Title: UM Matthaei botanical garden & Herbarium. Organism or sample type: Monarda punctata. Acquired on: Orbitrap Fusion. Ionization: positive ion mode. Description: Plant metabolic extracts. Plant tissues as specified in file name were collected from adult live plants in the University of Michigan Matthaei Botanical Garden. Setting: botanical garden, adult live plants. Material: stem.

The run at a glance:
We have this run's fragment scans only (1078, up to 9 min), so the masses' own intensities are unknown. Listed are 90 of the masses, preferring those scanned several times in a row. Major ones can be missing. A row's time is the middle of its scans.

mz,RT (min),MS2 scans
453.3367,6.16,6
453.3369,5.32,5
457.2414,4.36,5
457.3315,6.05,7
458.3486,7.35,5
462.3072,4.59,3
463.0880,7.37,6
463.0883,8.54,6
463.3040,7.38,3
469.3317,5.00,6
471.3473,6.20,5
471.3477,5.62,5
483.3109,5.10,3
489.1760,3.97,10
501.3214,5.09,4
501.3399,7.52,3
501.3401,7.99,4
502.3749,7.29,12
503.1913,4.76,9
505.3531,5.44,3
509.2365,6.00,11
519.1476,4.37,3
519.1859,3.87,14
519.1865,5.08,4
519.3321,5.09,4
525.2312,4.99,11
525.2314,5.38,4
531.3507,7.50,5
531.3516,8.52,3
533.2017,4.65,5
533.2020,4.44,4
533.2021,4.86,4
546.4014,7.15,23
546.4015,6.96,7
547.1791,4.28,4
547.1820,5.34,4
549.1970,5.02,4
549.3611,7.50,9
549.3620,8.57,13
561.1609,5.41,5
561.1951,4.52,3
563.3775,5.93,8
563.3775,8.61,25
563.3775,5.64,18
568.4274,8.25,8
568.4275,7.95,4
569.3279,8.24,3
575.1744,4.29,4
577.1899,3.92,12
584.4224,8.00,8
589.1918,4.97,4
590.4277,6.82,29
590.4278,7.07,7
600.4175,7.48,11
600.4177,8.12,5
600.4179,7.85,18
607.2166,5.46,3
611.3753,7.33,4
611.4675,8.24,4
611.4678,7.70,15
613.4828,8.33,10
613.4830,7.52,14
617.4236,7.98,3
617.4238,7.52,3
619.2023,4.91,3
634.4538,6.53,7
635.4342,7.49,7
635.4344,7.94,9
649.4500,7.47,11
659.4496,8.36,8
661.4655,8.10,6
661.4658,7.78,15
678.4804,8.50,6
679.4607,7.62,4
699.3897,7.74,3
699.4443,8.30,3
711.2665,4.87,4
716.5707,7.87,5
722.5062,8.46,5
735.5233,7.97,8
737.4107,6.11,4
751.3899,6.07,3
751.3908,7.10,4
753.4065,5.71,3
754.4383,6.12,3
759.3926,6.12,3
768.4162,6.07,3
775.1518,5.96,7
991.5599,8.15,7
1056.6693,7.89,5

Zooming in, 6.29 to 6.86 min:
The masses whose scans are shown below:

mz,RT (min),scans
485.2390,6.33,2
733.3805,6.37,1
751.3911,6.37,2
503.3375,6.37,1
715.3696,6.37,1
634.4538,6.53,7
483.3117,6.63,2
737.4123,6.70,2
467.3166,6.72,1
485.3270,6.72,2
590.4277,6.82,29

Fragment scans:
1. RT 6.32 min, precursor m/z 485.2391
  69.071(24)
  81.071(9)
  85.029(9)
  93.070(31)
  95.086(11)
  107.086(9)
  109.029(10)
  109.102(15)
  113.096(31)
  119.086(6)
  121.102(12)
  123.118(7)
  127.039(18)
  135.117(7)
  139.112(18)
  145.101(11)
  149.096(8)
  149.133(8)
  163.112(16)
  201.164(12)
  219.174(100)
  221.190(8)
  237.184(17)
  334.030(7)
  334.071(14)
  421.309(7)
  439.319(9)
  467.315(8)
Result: Likely formula C24H36O10 ([M+H]+, ion C24H37O10+). Estimated probability 0.76.
Peak assignments: 69.071 C5H9+; 81.071 C6H9+; 85.029 C4H5O2+; 93.070 C7H9+; 95.086 C7H11+; 107.086 C8H11+; 109.029 C6H5O2+; 109.102 C8H13+; 113.096 C7H13O+; 119.086 C9H11+; 121.102 C9H13+; 123.118 C9H15+; 127.039 C6H7O3+; 135.117 C10H15+; 139.112 C9H15O+; 145.101 C11H13+; 149.096 C10H13O+; 149.133 C11H17+; 163.112 C11H15O+; 201.164 C15H21+; 219.174 C15H23O+; 221.190 C15H25O+

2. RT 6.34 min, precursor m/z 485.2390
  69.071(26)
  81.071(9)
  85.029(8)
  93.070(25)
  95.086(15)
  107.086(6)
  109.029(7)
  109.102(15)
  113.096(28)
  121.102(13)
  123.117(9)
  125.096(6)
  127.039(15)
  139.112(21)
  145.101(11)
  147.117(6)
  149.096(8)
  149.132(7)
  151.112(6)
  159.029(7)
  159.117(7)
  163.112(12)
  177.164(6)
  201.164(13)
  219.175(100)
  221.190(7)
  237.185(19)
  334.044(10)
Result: Likely formula C24H36O10 ([M+H]+, ion C24H37O10+). Estimated probability 0.77.
Peak assignments: 69.071 C5H9+; 81.071 C6H9+; 85.029 C4H5O2+; 93.070 C7H9+; 95.086 C7H11+; 107.086 C8H11+; 109.029 C6H5O2+; 109.102 C8H13+; 113.096 C7H13O+; 121.102 C9H13+; 123.117 C9H15+; 125.096 C8H13O+; 127.039 C6H7O3+; 139.112 C9H15O+; 145.101 C11H13+; 147.117 C11H15+; 149.096 C10H13O+; 149.132 C11H17+; 151.112 C10H15O+; 159.029 C6H7O5+; 159.117 C12H15+; 163.112 C11H15O+; 177.164 C13H21+; 201.164 C15H21+; 219.175 C15H23O+; 221.190 C15H25O+; 237.185 C15H25O2+

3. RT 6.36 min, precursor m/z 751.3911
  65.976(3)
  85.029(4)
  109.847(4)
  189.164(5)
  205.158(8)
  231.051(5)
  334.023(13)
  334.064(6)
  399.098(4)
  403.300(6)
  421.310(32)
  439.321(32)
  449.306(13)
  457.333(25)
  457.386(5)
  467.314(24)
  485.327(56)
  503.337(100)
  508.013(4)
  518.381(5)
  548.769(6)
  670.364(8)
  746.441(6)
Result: Likely formula C39H58O14 ([M+H]+, ion C39H59O14+). Estimated probability 0.84.
Peak assignments: 189.164 C14H21+; 205.158 C14H21O+; 231.051 C9H11O7+; 403.300 C29H39O+; 421.310 C29H41O2+; 439.321 C29H43O3+; 449.306 C30H41O3+; 457.333 C29H45O4+; 485.327 C30H45O5+; 503.337 C30H47O6+

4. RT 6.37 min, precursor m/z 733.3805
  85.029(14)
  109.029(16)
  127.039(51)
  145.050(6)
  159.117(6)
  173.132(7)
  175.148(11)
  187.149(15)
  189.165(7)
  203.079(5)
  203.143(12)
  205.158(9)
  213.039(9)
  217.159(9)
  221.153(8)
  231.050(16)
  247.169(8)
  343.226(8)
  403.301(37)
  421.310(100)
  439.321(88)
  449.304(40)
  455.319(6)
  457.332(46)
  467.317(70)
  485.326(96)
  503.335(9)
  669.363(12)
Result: Appears at about the same time as scan 3, and the two masses fit one molecule, C39H58O14, as [M+H]+ there and [M+H-H2O]+ here. The ion is then C39H57O13+.
Peak assignments: 85.029 C4H5O2+; 109.029 C6H5O2+; 127.039 C6H7O3+; 145.050 C6H9O4+; 159.117 C12H15+; 173.132 C13H17+; 175.148 C13H19+; 187.149 C14H19+; 189.165 C14H21+; 203.143 C14H19O+; 205.158 C14H21O+; 213.039 C9H9O6+; 217.159 C15H21O+; 221.153 C14H21O2+; 231.050 C9H11O7+; 247.169 C16H23O2+; 343.226 C22H31O3+; 403.301 C29H39O+; 421.310 C29H41O2+; 439.321 C29H43O3+; 457.332 C29H45O4+; 467.317 C30H43O4+; 485.326 C30H45O5+; 669.363 C38H53O10+ (loss of CH2O2 + H2O)

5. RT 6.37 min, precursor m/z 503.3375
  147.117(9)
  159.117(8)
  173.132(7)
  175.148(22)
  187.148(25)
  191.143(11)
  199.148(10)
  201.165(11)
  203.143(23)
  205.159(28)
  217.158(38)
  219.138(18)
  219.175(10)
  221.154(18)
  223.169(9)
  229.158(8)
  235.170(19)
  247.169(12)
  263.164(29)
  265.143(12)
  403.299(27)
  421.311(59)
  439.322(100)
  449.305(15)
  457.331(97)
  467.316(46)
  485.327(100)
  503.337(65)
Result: Ion formula C30H47O6+; adduct and structure open. Estimated probability 1.00.
Peak assignments: 147.117 C11H15+; 159.117 C12H15+; 173.132 C13H17+; 175.148 C13H19+; 187.148 C14H19+; 191.143 C13H19O+; 199.148 C15H19+; 201.165 C15H21+; 203.143 C14H19O+; 205.159 C14H21O+; 217.158 C15H21O+; 219.138 C14H19O2+; 219.175 C15H23O+; 221.154 C14H21O2+; 223.169 C14H23O2+; 229.158 C16H21O+; 235.170 C15H23O2+; 247.169 C16H23O2+; 263.164 C16H23O3+; 265.143 C15H21O4+; 403.299 C29H39O+; 421.311 C29H41O2+; 439.322 C29H43O3+ (loss of CH2O2 + H2O); 449.305 C30H41O3+ (loss of 3 H2O); 457.331 C29H45O4+ (loss of CH2O2); 467.316 C30H43O4+ (loss of 2 H2O); 485.327 C30H45O5+ (loss of H2O); 503.337 precursor

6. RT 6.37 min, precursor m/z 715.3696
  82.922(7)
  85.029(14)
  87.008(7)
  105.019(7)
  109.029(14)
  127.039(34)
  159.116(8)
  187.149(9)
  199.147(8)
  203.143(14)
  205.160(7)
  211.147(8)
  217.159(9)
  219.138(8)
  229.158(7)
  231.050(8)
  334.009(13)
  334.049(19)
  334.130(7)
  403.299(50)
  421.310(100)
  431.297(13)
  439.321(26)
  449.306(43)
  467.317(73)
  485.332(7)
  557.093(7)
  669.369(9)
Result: Likely formula C39H54O12 ([M+H]+, ion C39H55O12+). Estimated probability 0.80.
Peak assignments: 85.029 C4H5O2+; 87.008 C3H3O3+; 105.019 C3H5O4+; 109.029 C6H5O2+; 127.039 C6H7O3+; 159.116 C12H15+; 187.149 C14H19+; 199.147 C15H19+; 203.143 C14H19O+; 211.147 C16H19+; 217.159 C15H21O+; 219.138 C14H19O2+; 229.158 C16H21O+; 231.050 C9H11O7+; 403.299 C29H39O+; 421.310 C29H41O2+; 439.321 C29H43O3+; 449.306 C30H41O3+; 467.317 C30H43O4+

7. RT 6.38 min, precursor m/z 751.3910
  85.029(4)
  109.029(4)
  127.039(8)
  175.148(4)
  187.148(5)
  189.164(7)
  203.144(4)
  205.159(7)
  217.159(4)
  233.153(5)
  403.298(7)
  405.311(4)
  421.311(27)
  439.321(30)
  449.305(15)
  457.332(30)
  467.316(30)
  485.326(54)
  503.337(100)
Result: Likely formula C39H58O14 ([M+H]+, ion C39H59O14+). Estimated probability 0.84.
Peak assignments: 127.039 C6H7O3+; 175.148 C13H19+; 187.148 C14H19+; 189.164 C14H21+; 205.159 C14H21O+; 217.159 C15H21O+; 233.153 C15H21O2+; 421.311 C29H41O2+; 439.321 C29H43O3+; 449.305 C30H41O3+; 457.332 C29H45O4+; 467.316 C30H43O4+; 485.326 C30H45O5+; 503.337 C30H47O6+

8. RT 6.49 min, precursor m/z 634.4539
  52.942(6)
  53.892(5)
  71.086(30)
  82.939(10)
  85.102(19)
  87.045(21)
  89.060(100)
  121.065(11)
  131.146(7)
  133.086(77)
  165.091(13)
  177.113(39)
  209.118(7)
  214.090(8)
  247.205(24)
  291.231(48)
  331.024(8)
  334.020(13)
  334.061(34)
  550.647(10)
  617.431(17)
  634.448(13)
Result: [M+NH4]+ of C33H60O10: Nonoxynol-9, CCCCCCCCCc1ccc(OCCOCCOCCOCCOCCOCCOCCOCCOCCO)cc1, or an isomer much like it. Estimated probability 0.95.
Chance of each structure for C33H60O10 [M+NH4]+: 45% Nonoxynol-9, CCCCCCCCCc1ccc(OCCOCCOCCOCCOCCOCCOCCOCCOCCO)cc1; 8% CCCCCCC(C)(C)c1ccc(OCCOCCOCCOCCOCCOCCOCCOCCOCCO)cc1; 6% CCC(C)CC(C)(CC)c1ccc(OCCOCCOCCOCCOCCOCCOCCOCCOCCO)cc1; 6% CCC(C)CCC(CC)c1ccc(OCCOCCOCCOCCOCCOCCOCCOCCOCCO)cc1; 35% none of these
Peak assignments: 71.086 C5H11+; 85.102 C6H13+; 87.045 C4H7O2+; 89.060 C4H9O2+; 121.065 C8H9O+; 133.086 C6H13O3+; 165.091 C10H13O2+; 177.113 C8H17O4+; 209.118 C12H17O3+; 247.205 C17H27O+; 634.448 precursor

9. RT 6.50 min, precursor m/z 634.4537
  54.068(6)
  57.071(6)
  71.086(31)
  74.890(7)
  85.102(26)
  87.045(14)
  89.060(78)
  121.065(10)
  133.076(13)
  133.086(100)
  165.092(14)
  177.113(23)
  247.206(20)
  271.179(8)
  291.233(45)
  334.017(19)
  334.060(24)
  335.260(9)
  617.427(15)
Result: Tentative: Nonoxynol-9 (C33H60O10, [M+NH4]+), CCCCCCCCCc1ccc(OCCOCCOCCOCCOCCOCCOCCOCCOCCO)cc1, or a close isomer.
Peak assignments: 57.071 C4H9+; 71.086 C5H11+; 85.102 C6H13+; 87.045 C4H7O2+; 89.060 C4H9O2+; 121.065 C8H9O+; 133.086 C6H13O3+; 165.092 C10H13O2+; 177.113 C8H17O4+; 247.206 C17H27O+; 291.233 C19H31O2+; 335.260 C21H35O3+; 617.427 C33H61O10+ (loss of NH3)

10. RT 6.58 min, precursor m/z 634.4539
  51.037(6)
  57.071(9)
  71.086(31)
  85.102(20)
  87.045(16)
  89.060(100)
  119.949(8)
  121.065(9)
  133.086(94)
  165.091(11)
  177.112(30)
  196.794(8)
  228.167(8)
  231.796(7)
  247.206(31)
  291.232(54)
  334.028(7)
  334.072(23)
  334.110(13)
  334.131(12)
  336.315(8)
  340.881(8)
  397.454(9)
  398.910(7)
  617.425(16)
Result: Ion formula C33H64NO10+; adduct and structure open. Estimated probability 1.00.
Peak assignments: 57.071 C4H9+; 71.086 C5H11+; 85.102 C6H13+; 87.045 C4H7O2+; 89.060 C4H9O2+; 121.065 C8H9O+; 133.086 C6H13O3+; 165.091 C10H13O2+; 177.112 C8H17O4+; 247.206 C17H27O+; 291.232 C19H31O2+; 617.425 C33H61O10+ (loss of NH3)

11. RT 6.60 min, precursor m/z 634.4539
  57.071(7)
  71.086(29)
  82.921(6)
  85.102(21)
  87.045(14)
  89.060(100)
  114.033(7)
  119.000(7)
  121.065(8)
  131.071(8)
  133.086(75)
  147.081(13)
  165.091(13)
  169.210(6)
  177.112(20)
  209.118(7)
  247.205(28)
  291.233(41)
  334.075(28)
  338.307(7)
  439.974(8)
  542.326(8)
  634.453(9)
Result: [M+NH4]+ of C33H60O10: Nonoxynol-9, CCCCCCCCCc1ccc(OCCOCCOCCOCCOCCOCCOCCOCCOCCO)cc1, or an isomer much like it. Estimated probability 0.96.
Chance of each structure for C33H60O10 [M+NH4]+: 46% Nonoxynol-9, CCCCCCCCCc1ccc(OCCOCCOCCOCCOCCOCCOCCOCCOCCO)cc1; 8% CCCCCCC(C)(C)c1ccc(OCCOCCOCCOCCOCCOCCOCCOCCOCCO)cc1; 6% CCC(C)CC(C)(CC)c1ccc(OCCOCCOCCOCCOCCOCCOCCOCCOCCO)cc1; 6% CCC(C)CCC(CC)c1ccc(OCCOCCOCCOCCOCCOCCOCCOCCOCCO)cc1; 34% none of these
Peak assignments: 57.071 C4H9+; 71.086 C5H11+; 85.102 C6H13+; 87.045 C4H7O2+; 89.060 C4H9O2+; 121.065 C8H9O+; 131.071 C6H11O3+; 133.086 C6H13O3+; 147.081 C10H11O+; 165.091 C10H13O2+; 177.112 C8H17O4+; 209.118 C12H17O3+; 247.205 C17H27O+; 338.307 C21H40NO2+; 634.453 precursor

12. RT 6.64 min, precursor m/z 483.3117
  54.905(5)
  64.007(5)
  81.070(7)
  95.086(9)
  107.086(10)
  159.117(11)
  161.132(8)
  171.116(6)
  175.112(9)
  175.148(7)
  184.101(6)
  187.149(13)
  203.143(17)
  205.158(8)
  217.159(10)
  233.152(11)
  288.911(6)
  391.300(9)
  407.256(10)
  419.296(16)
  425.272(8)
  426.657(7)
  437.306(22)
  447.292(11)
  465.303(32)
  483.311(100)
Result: Best ion formula, uncertain: C30H43O5+. This ion alone may not settle the call. Estimated probability 0.70.
Peak assignments: 81.070 C6H9+; 95.086 C7H11+; 107.086 C8H11+; 159.117 C12H15+; 161.132 C12H17+; 171.116 C13H15+; 175.112 C12H15O+; 175.148 C13H19+; 187.149 C14H19+; 203.143 C14H19O+; 217.159 C15H21O+; 391.300 C28H39O+ (loss of C2H4O4); 419.296 C29H39O2+ (loss of CH2O2 + H2O); 437.306 C29H41O3+ (loss of CH2O2); 483.311 precursor

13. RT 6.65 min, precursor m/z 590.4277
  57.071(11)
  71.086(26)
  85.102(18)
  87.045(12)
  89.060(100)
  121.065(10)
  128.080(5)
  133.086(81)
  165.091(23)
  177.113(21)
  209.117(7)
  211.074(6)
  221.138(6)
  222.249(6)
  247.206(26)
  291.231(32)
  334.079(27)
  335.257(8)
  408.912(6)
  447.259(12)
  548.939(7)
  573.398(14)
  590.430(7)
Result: [M+NH4]+ of C31H56O9; a weak lead is CCCCCCCCCc1ccc(OCCOCCOCCOCCOCCOCCOCCOCCO)cc1 or something close to it. Estimated probability 0.52.
Chance of each structure for C31H56O9 [M+NH4]+: 42% CCCCCCCCCc1ccc(OCCOCCOCCOCCOCCOCCOCCOCCO)cc1; 7% CCCCCCC(C)(C)c1ccc(OCCOCCOCCOCCOCCOCCOCCOCCO)cc1; 3% CCC(C)CCC(CC)c1ccc(OCCOCCOCCOCCOCCOCCOCCOCCO)cc1; 48% none of these
Peak assignments: 57.071 C4H9+; 71.086 C5H11+; 85.102 C6H13+; 87.045 C4H7O2+; 121.065 C8H9O+; 165.091 C10H13O2+; 209.117 C12H17O3+; 247.206 C17H27O+; 447.259 C22H39O9+ (loss of C9H21N); 590.430 precursor

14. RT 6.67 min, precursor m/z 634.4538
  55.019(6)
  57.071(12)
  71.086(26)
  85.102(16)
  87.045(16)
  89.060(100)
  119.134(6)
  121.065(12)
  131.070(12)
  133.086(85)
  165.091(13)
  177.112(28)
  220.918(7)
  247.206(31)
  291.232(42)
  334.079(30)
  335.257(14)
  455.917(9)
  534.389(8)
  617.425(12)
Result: Level 3: C33H60O10 | [M+NH4]+ | Nonoxynol-9 or isomer | CCCCCCCCCc1ccc(OCCOCCOCCOCCOCCOCCOCCOCCOCCO)cc1.
Peak assignments: 57.071 C4H9+; 71.086 C5H11+; 85.102 C6H13+; 87.045 C4H7O2+; 89.060 C4H9O2+; 121.065 C8H9O+; 131.070 C6H11O3+; 133.086 C6H13O3+; 165.091 C10H13O2+; 177.112 C8H17O4+; 247.206 C17H27O+; 291.232 C19H31O2+; 335.257 C21H35O3+; 617.425 C33H61O10+ (loss of NH3)

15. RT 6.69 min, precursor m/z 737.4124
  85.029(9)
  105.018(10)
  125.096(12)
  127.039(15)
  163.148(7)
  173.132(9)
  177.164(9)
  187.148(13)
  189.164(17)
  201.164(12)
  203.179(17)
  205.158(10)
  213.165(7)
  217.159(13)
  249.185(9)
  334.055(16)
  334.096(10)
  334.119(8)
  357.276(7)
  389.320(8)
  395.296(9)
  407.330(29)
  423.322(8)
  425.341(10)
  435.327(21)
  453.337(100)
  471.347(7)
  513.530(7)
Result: Likely formula C39H60O13 ([M+H]+, ion C39H61O13+). Estimated probability 0.93.
Peak assignments: 85.029 C4H5O2+; 105.018 C3H5O4+; 125.096 C8H13O+; 127.039 C6H7O3+; 163.148 C12H19+; 173.132 C13H17+; 177.164 C13H21+; 187.148 C14H19+; 189.164 C14H21+; 201.164 C15H21+; 203.179 C15H23+; 205.158 C14H21O+; 213.165 C16H21+; 217.159 C15H21O+; 249.185 C16H25O2+; 389.320 C29H41+; 395.296 C27H39O2+; 407.330 C29H43O+; 425.341 C29H45O2+; 435.327 C30H43O2+; 453.337 C30H45O3+; 471.347 C30H47O4+

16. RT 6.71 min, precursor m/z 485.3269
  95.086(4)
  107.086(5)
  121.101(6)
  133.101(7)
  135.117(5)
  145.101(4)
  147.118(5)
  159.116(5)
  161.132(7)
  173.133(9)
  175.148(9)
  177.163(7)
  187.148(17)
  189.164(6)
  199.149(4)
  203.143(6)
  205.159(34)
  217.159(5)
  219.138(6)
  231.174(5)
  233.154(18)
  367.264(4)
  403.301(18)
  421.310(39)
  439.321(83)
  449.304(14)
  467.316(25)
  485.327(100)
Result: Ion formula C30H45O5+; adduct and structure open. Estimated probability 1.00.
Peak assignments: 95.086 C7H11+; 107.086 C8H11+; 121.101 C9H13+; 133.101 C10H13+; 135.117 C10H15+; 145.101 C11H13+; 147.118 C11H15+; 159.116 C12H15+; 161.132 C12H17+; 173.133 C13H17+; 175.148 C13H19+; 177.163 C13H21+; 187.148 C14H19+; 189.164 C14H21+; 199.149 C15H19+; 203.143 C14H19O+; 205.159 C14H21O+; 217.159 C15H21O+; 219.138 C14H19O2+; 231.174 C16H23O+; 233.154 C15H21O2+; 367.264 C25H35O2+ (loss of C5H10O3); 403.301 C29H39O+; 421.310 C29H41O2+ (loss of CH2O2 + H2O); 439.321 C29H43O3+ (loss of CH2O2); 449.304 C30H41O3+ (loss of 2 H2O); 467.316 C30H43O4+ (loss of H2O); 485.327 precursor

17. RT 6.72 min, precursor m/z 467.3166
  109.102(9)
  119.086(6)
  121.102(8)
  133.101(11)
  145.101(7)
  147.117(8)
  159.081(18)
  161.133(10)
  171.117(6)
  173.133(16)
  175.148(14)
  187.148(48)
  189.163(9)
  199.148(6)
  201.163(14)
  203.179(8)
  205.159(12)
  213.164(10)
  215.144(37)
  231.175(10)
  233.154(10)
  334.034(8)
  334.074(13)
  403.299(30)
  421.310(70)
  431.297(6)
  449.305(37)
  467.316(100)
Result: Ion formula C30H43O4+; adduct and structure open. Possibly formed in the source. Estimated probability 1.00.
Peak assignments: 109.102 C8H13+; 119.086 C9H11+; 121.102 C9H13+; 133.101 C10H13+; 145.101 C11H13+; 147.117 C11H15+; 159.081 C11H11O+; 161.133 C12H17+; 171.117 C13H15+; 173.133 C13H17+; 175.148 C13H19+; 187.148 C14H19+; 189.163 C14H21+; 199.148 C15H19+; 201.163 C15H21+; 203.179 C15H23+; 205.159 C14H21O+; 213.164 C16H21+; 215.144 C15H19O+; 231.175 C16H23O+; 233.154 C15H21O2+; 403.299 C29H39O+ (loss of CH2O2 + H2O); 421.310 C29H41O2+ (loss of CH2O2); 449.305 C30H41O3+ (loss of H2O); 467.316 precursor

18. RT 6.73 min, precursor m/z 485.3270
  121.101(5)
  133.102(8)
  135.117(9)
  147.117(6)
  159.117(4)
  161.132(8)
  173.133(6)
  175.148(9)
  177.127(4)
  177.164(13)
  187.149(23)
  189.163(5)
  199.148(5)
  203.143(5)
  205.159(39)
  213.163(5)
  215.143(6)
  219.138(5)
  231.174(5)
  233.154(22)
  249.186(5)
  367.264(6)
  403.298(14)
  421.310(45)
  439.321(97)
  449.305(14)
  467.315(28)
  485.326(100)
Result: Ion formula C30H45O5+; adduct and structure open. Estimated probability 1.00.
Peak assignments: 121.101 C9H13+; 133.102 C10H13+; 135.117 C10H15+; 147.117 C11H15+; 159.117 C12H15+; 161.132 C12H17+; 173.133 C13H17+; 175.148 C13H19+; 177.127 C12H17O+; 177.164 C13H21+; 187.149 C14H19+; 189.163 C14H21+; 199.148 C15H19+; 203.143 C14H19O+; 205.159 C14H21O+; 215.143 C15H19O+; 219.138 C14H19O2+; 231.174 C16H23O+; 233.154 C15H21O2+; 249.186 C16H25O2+; 367.264 C25H35O2+ (loss of C5H10O3); 421.310 C29H41O2+ (loss of CH2O2 + H2O); 439.321 C29H43O3+ (loss of CH2O2); 449.305 C30H41O3+ (loss of 2 H2O); 467.315 C30H43O4+ (loss of H2O); 485.326 precursor

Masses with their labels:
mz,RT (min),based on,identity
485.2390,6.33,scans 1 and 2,probably C24H36O10 [M+H]+
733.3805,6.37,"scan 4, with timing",probably [M+H-H2O]+ of the molecule that gives 751.3911 (C39H58O14)
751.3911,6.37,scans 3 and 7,probably C39H58O14 [M+H]+
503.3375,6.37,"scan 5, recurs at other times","C30H47O6+ (perhaps background, or a peak's tail)"
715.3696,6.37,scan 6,probably C39H54O12 [M+H]+
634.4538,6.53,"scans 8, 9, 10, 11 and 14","Nonoxynol-9 or an isomer, C33H60O10 [M+NH4]+, usually a lab contaminant"
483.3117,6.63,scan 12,tentatively C30H43O5+
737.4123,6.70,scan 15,probably C39H60O13 [M+H]+
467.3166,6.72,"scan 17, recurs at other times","C30H43O4+ (perhaps background, or a peak's tail)"
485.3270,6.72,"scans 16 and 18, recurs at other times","C30H45O5+ (perhaps background, or a peak's tail)"
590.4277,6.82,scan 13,"tentatively CCCCCCCCCc1ccc(OCCOCCOCCOCCOCCOCCOCCOCCO)cc1 or an isomer, C31H56O9 [M+NH4]+, usually a lab contaminant"

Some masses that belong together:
- At 6.37 min, 2 masses probably come from one molecule, C39H58O14: 751.3911 [M+H]+ and 733.3805 [M+H-H2O]+.